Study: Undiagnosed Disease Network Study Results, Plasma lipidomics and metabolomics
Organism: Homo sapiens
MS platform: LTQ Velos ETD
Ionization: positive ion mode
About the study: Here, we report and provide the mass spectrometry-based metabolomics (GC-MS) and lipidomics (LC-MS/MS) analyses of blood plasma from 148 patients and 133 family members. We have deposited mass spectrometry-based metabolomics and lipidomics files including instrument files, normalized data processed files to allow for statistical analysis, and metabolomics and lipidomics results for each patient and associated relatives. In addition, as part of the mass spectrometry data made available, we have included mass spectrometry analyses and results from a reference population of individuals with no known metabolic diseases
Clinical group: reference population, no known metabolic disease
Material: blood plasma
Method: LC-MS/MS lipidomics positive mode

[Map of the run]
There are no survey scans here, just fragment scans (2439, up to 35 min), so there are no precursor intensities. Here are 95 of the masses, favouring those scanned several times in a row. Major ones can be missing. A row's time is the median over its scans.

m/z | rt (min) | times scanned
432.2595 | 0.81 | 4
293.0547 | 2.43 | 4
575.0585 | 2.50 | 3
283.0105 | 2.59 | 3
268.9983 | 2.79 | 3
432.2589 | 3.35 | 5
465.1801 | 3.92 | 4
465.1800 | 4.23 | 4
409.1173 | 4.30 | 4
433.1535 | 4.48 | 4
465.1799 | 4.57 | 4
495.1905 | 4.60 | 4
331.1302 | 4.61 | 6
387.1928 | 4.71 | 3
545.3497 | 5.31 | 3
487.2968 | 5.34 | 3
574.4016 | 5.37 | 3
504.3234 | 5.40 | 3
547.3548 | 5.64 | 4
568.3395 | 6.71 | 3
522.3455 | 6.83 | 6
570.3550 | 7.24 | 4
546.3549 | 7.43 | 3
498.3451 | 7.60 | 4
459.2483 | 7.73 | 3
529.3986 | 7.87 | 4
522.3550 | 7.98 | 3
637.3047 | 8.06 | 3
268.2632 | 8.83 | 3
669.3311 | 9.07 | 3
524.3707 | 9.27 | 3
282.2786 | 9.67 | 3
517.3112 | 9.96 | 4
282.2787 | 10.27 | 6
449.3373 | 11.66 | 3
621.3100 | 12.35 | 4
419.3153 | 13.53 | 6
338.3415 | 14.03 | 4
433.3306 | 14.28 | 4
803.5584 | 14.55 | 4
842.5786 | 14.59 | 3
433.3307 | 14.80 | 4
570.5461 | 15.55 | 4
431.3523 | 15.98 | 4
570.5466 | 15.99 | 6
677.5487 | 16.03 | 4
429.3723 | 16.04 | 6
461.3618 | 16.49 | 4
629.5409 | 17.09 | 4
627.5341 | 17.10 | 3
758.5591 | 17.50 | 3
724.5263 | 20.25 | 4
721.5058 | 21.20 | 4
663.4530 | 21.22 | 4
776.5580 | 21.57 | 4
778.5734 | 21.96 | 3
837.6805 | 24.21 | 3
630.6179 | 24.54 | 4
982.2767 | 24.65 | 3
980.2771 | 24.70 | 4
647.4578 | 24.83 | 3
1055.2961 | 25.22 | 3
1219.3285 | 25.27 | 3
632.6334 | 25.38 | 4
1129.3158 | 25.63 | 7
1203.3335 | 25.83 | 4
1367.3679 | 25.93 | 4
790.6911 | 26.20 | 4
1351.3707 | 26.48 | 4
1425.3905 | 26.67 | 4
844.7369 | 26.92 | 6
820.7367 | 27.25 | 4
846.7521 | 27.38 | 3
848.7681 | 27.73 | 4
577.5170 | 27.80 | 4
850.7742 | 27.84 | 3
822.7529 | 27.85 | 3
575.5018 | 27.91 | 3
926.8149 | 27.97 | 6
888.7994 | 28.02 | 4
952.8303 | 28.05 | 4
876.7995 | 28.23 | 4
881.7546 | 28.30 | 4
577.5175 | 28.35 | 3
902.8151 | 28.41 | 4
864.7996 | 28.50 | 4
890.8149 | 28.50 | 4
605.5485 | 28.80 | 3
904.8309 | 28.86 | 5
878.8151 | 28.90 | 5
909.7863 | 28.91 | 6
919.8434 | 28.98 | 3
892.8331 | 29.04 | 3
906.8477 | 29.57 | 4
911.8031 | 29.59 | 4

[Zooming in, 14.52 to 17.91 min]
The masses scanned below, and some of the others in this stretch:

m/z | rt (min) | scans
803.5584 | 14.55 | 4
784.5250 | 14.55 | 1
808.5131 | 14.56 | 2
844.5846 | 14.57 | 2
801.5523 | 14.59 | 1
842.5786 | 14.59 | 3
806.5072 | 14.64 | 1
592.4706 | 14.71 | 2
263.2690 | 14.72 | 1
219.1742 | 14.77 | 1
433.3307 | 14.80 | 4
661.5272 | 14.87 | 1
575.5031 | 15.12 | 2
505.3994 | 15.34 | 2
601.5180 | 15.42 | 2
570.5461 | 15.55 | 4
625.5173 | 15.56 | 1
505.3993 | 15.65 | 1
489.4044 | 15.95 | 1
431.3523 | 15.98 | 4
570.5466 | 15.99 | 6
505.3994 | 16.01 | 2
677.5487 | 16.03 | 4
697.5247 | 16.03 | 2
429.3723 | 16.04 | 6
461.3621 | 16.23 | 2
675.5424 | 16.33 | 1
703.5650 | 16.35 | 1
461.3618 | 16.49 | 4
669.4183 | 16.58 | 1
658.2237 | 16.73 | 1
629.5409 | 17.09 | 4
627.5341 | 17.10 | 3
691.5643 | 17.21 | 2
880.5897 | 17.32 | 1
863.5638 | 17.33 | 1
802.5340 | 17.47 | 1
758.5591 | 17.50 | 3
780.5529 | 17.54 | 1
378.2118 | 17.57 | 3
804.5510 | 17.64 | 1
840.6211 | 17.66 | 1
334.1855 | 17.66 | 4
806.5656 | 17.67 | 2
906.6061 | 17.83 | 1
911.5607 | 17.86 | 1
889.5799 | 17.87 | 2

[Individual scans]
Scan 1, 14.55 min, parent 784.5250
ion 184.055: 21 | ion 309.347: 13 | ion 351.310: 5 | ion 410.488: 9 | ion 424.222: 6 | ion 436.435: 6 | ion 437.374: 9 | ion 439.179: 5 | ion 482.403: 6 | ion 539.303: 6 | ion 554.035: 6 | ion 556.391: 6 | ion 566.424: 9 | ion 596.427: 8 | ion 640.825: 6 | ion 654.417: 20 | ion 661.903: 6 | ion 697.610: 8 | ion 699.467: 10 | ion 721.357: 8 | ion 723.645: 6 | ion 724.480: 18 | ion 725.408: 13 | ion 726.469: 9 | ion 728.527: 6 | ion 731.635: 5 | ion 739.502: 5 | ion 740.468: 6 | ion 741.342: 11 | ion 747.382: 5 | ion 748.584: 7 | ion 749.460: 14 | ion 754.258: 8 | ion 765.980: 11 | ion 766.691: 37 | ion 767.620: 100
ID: Ion formula probably C46H75NO7P+. A better scan would help confirm this. Much of the strong signal is not assigned to this ion.

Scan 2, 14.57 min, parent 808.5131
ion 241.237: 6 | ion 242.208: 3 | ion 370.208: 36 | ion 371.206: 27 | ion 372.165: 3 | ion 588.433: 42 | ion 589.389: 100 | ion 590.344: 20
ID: Ion formula probably C48H69N3NaO6+. The selected precursor is its M+2 isotope peak. (p = 0.54)

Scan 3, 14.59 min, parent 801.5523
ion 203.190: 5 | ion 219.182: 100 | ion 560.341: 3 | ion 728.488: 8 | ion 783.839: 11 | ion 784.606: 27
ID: [M+NH4]+ of C48H69N3O6; a weak lead is Irganox 3114, CC(C)(C)c1cc(Cn2c(=O)n(Cc3cc(C(C)(C)C)c(O)c(C(C)(C)C)c3)c(=O)n(Cc3cc(C(C)(C)C)c(O)c(C(C)(C)C)c3)c2=O)cc(C(C)(C)C)c1O or something close to it. A better scan would help confirm this. (p = 0.67).
Peaks:
  728.488 = C46H66NO6+
  219.182 = C9H23N4O2+
Candidates for C48H69N3O6 [M+NH4]+, with the chance of each:
  28% Irganox 3114, CC(C)(C)c1cc(Cn2c(=O)n(Cc3cc(C(C)(C)C)c(O)c(C(C)(C)C)c3)c(=O)n(Cc3cc(C(C)(C)C)c(O)c(C(C)(C)C)c3)c2=O)cc(C(C)(C)C)c1O
  72% not listed

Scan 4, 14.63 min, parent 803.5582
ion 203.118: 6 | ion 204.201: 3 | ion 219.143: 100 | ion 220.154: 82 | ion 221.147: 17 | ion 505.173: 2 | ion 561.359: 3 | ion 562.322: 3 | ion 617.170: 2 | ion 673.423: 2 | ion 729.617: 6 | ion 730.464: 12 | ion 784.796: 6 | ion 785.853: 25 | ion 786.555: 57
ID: Ion formula probably C48H73N4O6+. The selected precursor is its M+2 isotope peak.

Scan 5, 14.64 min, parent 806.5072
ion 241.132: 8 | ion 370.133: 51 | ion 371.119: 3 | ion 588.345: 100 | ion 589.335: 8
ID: Appears at about the same time as scan 3, and the two masses fit one molecule, C48H69N3O6, as [M+NH4]+ there and [M+Na]+ here. That would make the ion C48H69N3NaO6+.
Peaks:
  370.133 = C26H16N3+
  241.132 = C13H18N2NaO+

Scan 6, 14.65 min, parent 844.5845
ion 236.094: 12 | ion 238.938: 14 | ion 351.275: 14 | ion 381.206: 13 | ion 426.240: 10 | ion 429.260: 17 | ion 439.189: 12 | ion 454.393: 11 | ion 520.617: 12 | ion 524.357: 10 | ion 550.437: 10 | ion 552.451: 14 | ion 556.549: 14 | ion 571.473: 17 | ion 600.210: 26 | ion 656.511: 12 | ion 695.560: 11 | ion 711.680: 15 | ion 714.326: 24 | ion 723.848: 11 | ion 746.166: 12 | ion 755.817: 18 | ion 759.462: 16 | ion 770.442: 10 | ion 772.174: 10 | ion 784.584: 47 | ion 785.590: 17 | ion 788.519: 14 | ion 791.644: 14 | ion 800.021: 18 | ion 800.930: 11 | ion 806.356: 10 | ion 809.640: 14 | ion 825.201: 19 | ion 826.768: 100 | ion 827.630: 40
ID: Ion formula probably C49H83NO8P+.

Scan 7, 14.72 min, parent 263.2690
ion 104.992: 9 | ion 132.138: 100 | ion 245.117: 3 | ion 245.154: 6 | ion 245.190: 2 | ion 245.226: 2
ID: Ion formula probably C14H35N2O2+. (p = 0.74).
Peaks:
  132.138 = C7H18NO+

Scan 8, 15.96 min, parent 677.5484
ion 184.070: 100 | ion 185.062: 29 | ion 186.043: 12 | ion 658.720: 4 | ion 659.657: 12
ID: Ion formula probably C37H76N2O6P+. The selected precursor is its M+2 isotope peak.

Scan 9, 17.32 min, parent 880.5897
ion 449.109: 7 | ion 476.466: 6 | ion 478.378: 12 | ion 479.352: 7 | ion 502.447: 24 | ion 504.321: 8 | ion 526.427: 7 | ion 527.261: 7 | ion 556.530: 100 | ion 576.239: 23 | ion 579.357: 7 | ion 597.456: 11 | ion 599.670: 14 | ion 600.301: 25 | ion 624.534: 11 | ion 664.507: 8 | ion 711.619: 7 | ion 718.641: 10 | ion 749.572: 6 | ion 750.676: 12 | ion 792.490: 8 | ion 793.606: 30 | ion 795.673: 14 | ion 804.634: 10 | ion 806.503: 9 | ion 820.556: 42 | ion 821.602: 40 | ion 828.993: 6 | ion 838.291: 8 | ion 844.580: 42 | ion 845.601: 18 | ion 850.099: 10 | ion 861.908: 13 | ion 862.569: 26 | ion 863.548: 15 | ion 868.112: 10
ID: Ion formula probably C45H87NO13P+.

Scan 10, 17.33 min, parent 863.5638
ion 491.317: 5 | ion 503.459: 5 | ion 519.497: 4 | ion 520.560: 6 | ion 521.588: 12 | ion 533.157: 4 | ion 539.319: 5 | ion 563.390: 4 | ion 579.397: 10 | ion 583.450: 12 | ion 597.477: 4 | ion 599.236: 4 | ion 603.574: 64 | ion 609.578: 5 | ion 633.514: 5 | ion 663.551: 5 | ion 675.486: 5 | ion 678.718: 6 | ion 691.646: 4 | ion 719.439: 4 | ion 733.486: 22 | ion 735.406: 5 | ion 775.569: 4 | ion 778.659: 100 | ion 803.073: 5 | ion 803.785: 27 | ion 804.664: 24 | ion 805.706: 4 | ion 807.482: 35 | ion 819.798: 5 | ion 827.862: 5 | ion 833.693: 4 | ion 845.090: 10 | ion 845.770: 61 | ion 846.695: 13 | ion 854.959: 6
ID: Ion formula probably C45H84O13P+. A better scan would help confirm this. Much of the strong signal is not assigned to this ion.

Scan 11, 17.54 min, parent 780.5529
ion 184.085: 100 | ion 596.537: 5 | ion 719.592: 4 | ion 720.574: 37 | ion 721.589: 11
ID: Ion formula probably C44H79NO8P+. (p = 0.84)

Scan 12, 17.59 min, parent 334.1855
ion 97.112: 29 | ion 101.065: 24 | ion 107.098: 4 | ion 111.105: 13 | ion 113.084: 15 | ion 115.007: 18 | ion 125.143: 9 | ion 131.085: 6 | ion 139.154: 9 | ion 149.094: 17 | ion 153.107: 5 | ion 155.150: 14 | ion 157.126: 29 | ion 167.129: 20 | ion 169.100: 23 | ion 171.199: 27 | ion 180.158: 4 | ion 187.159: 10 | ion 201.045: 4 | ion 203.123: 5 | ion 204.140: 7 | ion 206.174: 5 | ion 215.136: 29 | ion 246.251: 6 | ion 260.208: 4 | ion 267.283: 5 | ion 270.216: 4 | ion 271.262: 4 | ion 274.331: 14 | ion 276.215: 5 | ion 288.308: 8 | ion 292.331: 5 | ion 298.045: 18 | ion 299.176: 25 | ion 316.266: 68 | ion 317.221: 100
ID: Small ions: 167.129 C8H15N4+, 131.085 C10H11+.

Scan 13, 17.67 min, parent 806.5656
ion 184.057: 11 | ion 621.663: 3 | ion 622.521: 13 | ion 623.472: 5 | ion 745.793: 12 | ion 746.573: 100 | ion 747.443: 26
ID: Ion formula probably C46H81NO8P+. A better scan would help confirm this.

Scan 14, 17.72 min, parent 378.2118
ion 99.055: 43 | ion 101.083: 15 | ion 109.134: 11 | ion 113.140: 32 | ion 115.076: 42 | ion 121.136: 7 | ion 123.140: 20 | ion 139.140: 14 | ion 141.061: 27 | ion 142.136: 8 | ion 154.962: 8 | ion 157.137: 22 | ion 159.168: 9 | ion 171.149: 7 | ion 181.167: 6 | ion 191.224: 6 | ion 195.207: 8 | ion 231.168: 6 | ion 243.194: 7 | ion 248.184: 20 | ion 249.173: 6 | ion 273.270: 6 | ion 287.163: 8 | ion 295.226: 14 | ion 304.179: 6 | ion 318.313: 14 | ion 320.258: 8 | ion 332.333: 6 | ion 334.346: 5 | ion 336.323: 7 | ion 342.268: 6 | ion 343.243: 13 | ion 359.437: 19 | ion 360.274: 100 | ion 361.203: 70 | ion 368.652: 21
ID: Ion formula probably C17H32NO8+. A better scan would help confirm this.

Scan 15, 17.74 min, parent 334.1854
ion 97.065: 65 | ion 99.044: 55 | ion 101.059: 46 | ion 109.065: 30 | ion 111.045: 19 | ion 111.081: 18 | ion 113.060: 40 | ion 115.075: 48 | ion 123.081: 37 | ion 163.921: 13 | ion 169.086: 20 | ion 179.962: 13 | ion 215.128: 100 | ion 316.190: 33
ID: Ion formula probably C15H28NO7+. This spectrum alone may not be enough to confirm it. (p = 0.68).
Peaks:
  215.128 = C11H19O4+
  169.086 = C9H13O3+
  123.081 = C8H11O+
  115.075 = C6H11O2+
  113.060 = C6H9O2+
  111.081 = C7H11O+
  111.045 = C6H7O2+
  109.065 = C7H9O+
  101.059 = C5H9O2+
  99.044 = C5H7O2+
  97.065 = C6H9O+

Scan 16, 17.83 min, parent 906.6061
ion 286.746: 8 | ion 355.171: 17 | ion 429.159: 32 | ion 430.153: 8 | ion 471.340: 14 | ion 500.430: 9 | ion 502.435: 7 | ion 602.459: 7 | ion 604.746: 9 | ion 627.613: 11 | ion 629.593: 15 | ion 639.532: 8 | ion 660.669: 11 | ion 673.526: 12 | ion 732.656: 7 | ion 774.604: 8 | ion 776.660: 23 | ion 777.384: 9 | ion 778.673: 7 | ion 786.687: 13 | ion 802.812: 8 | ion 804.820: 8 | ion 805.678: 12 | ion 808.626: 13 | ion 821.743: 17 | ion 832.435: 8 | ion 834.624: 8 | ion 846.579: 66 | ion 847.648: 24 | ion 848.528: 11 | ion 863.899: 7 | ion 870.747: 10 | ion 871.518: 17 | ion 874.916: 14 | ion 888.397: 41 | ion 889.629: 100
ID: Ion formula probably C47H89NO13P+. Another ion of the same compound would help confirm this.

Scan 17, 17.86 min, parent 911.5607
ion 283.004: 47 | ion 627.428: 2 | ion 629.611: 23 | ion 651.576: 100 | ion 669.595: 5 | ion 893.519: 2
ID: The ion is C47H85NaO13P+. A better scan would help confirm this.

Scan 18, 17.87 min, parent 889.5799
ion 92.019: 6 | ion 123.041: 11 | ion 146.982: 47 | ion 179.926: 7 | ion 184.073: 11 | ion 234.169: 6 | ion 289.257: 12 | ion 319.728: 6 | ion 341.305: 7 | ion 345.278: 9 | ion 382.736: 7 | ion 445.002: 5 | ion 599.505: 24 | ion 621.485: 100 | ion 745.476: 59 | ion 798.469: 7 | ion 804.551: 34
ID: Likely the lipid PI 38:3 (C47H85O13P, [M+H]+). A better scan would help confirm this. (p = 0.75).
Peaks:
  804.551 = C43H81O11P+•
  621.485 = C34H70O7P+
  599.505 = C39H67O4+
  345.278 = C23H37O2+
  341.305 = C21H41O3+

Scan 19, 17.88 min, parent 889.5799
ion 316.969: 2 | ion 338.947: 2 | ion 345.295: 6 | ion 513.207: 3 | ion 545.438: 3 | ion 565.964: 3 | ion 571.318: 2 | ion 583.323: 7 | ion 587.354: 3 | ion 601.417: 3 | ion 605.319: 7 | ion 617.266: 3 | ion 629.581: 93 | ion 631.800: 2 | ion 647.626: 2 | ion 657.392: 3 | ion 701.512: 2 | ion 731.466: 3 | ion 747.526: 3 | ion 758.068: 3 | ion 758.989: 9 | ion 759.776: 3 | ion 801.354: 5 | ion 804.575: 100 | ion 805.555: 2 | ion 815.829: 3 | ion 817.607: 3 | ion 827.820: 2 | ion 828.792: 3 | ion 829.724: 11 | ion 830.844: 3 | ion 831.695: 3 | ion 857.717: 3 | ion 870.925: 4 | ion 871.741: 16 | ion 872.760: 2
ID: Likely the lipid PI 38:3 (C47H85O13P, [M+H]+). A better scan would help confirm this. (p = 0.75).
Peaks:
  804.575 = C47H80O10+•
  583.323 = C27H52O11P+

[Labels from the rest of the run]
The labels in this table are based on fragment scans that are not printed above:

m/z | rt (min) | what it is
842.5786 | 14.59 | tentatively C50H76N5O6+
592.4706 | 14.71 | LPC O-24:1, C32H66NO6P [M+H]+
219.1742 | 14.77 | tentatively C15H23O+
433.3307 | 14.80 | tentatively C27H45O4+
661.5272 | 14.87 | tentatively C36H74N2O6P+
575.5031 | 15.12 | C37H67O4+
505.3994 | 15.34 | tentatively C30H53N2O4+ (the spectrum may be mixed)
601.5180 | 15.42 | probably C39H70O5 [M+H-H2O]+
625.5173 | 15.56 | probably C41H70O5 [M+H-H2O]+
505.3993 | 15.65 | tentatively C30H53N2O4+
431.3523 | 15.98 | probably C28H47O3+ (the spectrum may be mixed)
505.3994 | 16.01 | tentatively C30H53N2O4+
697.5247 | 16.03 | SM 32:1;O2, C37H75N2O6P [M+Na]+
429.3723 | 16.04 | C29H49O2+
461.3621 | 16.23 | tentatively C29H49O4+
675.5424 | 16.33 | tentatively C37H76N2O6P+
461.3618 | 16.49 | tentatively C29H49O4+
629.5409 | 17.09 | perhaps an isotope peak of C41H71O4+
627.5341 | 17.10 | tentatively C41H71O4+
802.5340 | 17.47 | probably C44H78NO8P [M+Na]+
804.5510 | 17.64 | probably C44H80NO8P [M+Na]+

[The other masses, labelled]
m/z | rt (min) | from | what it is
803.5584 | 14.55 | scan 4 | perhaps an isotope peak of C48H73N4O6+
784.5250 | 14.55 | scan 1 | tentatively C46H75NO7P+ (the spectrum may be mixed)
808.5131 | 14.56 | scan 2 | perhaps an isotope peak of C48H69N3NaO6+
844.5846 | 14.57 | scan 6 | tentatively C49H83NO8P+
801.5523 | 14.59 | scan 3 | tentatively Irganox 3114 or an isomer, C48H69N3O6 [M+NH4]+, usually a lab contaminant
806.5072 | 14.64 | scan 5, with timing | probably [M+Na]+ of the molecule that gives 801.5523 (tentatively Irganox 3114 or an isomer), usually a lab contaminant
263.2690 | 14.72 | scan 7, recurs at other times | tentatively C14H35N2O2+ (perhaps background, or a peak's tail)
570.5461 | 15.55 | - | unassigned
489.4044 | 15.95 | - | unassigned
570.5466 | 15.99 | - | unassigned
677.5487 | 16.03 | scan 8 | perhaps an isotope peak of C37H76N2O6P+
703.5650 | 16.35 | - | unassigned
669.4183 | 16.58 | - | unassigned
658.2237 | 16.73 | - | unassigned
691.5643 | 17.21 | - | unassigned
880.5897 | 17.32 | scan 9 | tentatively C45H87NO13P+
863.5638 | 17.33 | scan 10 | tentatively C45H84O13P+ (the spectrum may be mixed)
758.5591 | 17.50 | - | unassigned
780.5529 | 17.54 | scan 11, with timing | probably [M+H]+ of the molecule that gives 802.5340 (C44H78NO8P)
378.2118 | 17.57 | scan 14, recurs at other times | tentatively C17H32NO8+ (perhaps background, or a peak's tail)
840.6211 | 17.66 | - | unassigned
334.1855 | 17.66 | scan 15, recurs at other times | tentatively C15H28NO7+ (perhaps background, or a peak's tail)
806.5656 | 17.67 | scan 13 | tentatively C46H81NO8P+
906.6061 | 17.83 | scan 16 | tentatively C47H89NO13P+
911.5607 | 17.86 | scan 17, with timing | probably [M+Na]+ of the molecule that gives 889.5799 (likely PI 38:3)
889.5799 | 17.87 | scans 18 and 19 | likely PI 38:3, C47H85O13P [M+H]+

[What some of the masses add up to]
- At 14.59 min, 2 masses probably come from one molecule, tentatively Irganox 3114 or an isomer (C48H69N3O6), usually a lab contaminant: 801.5523 [M+NH4]+ and 806.5072 [M+Na]+.
- At 17.47 min, 2 masses probably come from one molecule, C44H78NO8P: 802.5340 [M+Na]+ and 780.5529 [M+H]+.
- At 17.87 min, 2 masses probably come from one molecule, likely PI 38:3 (C47H85O13P): 889.5799 [M+H]+ and 911.5607 [M+Na]+.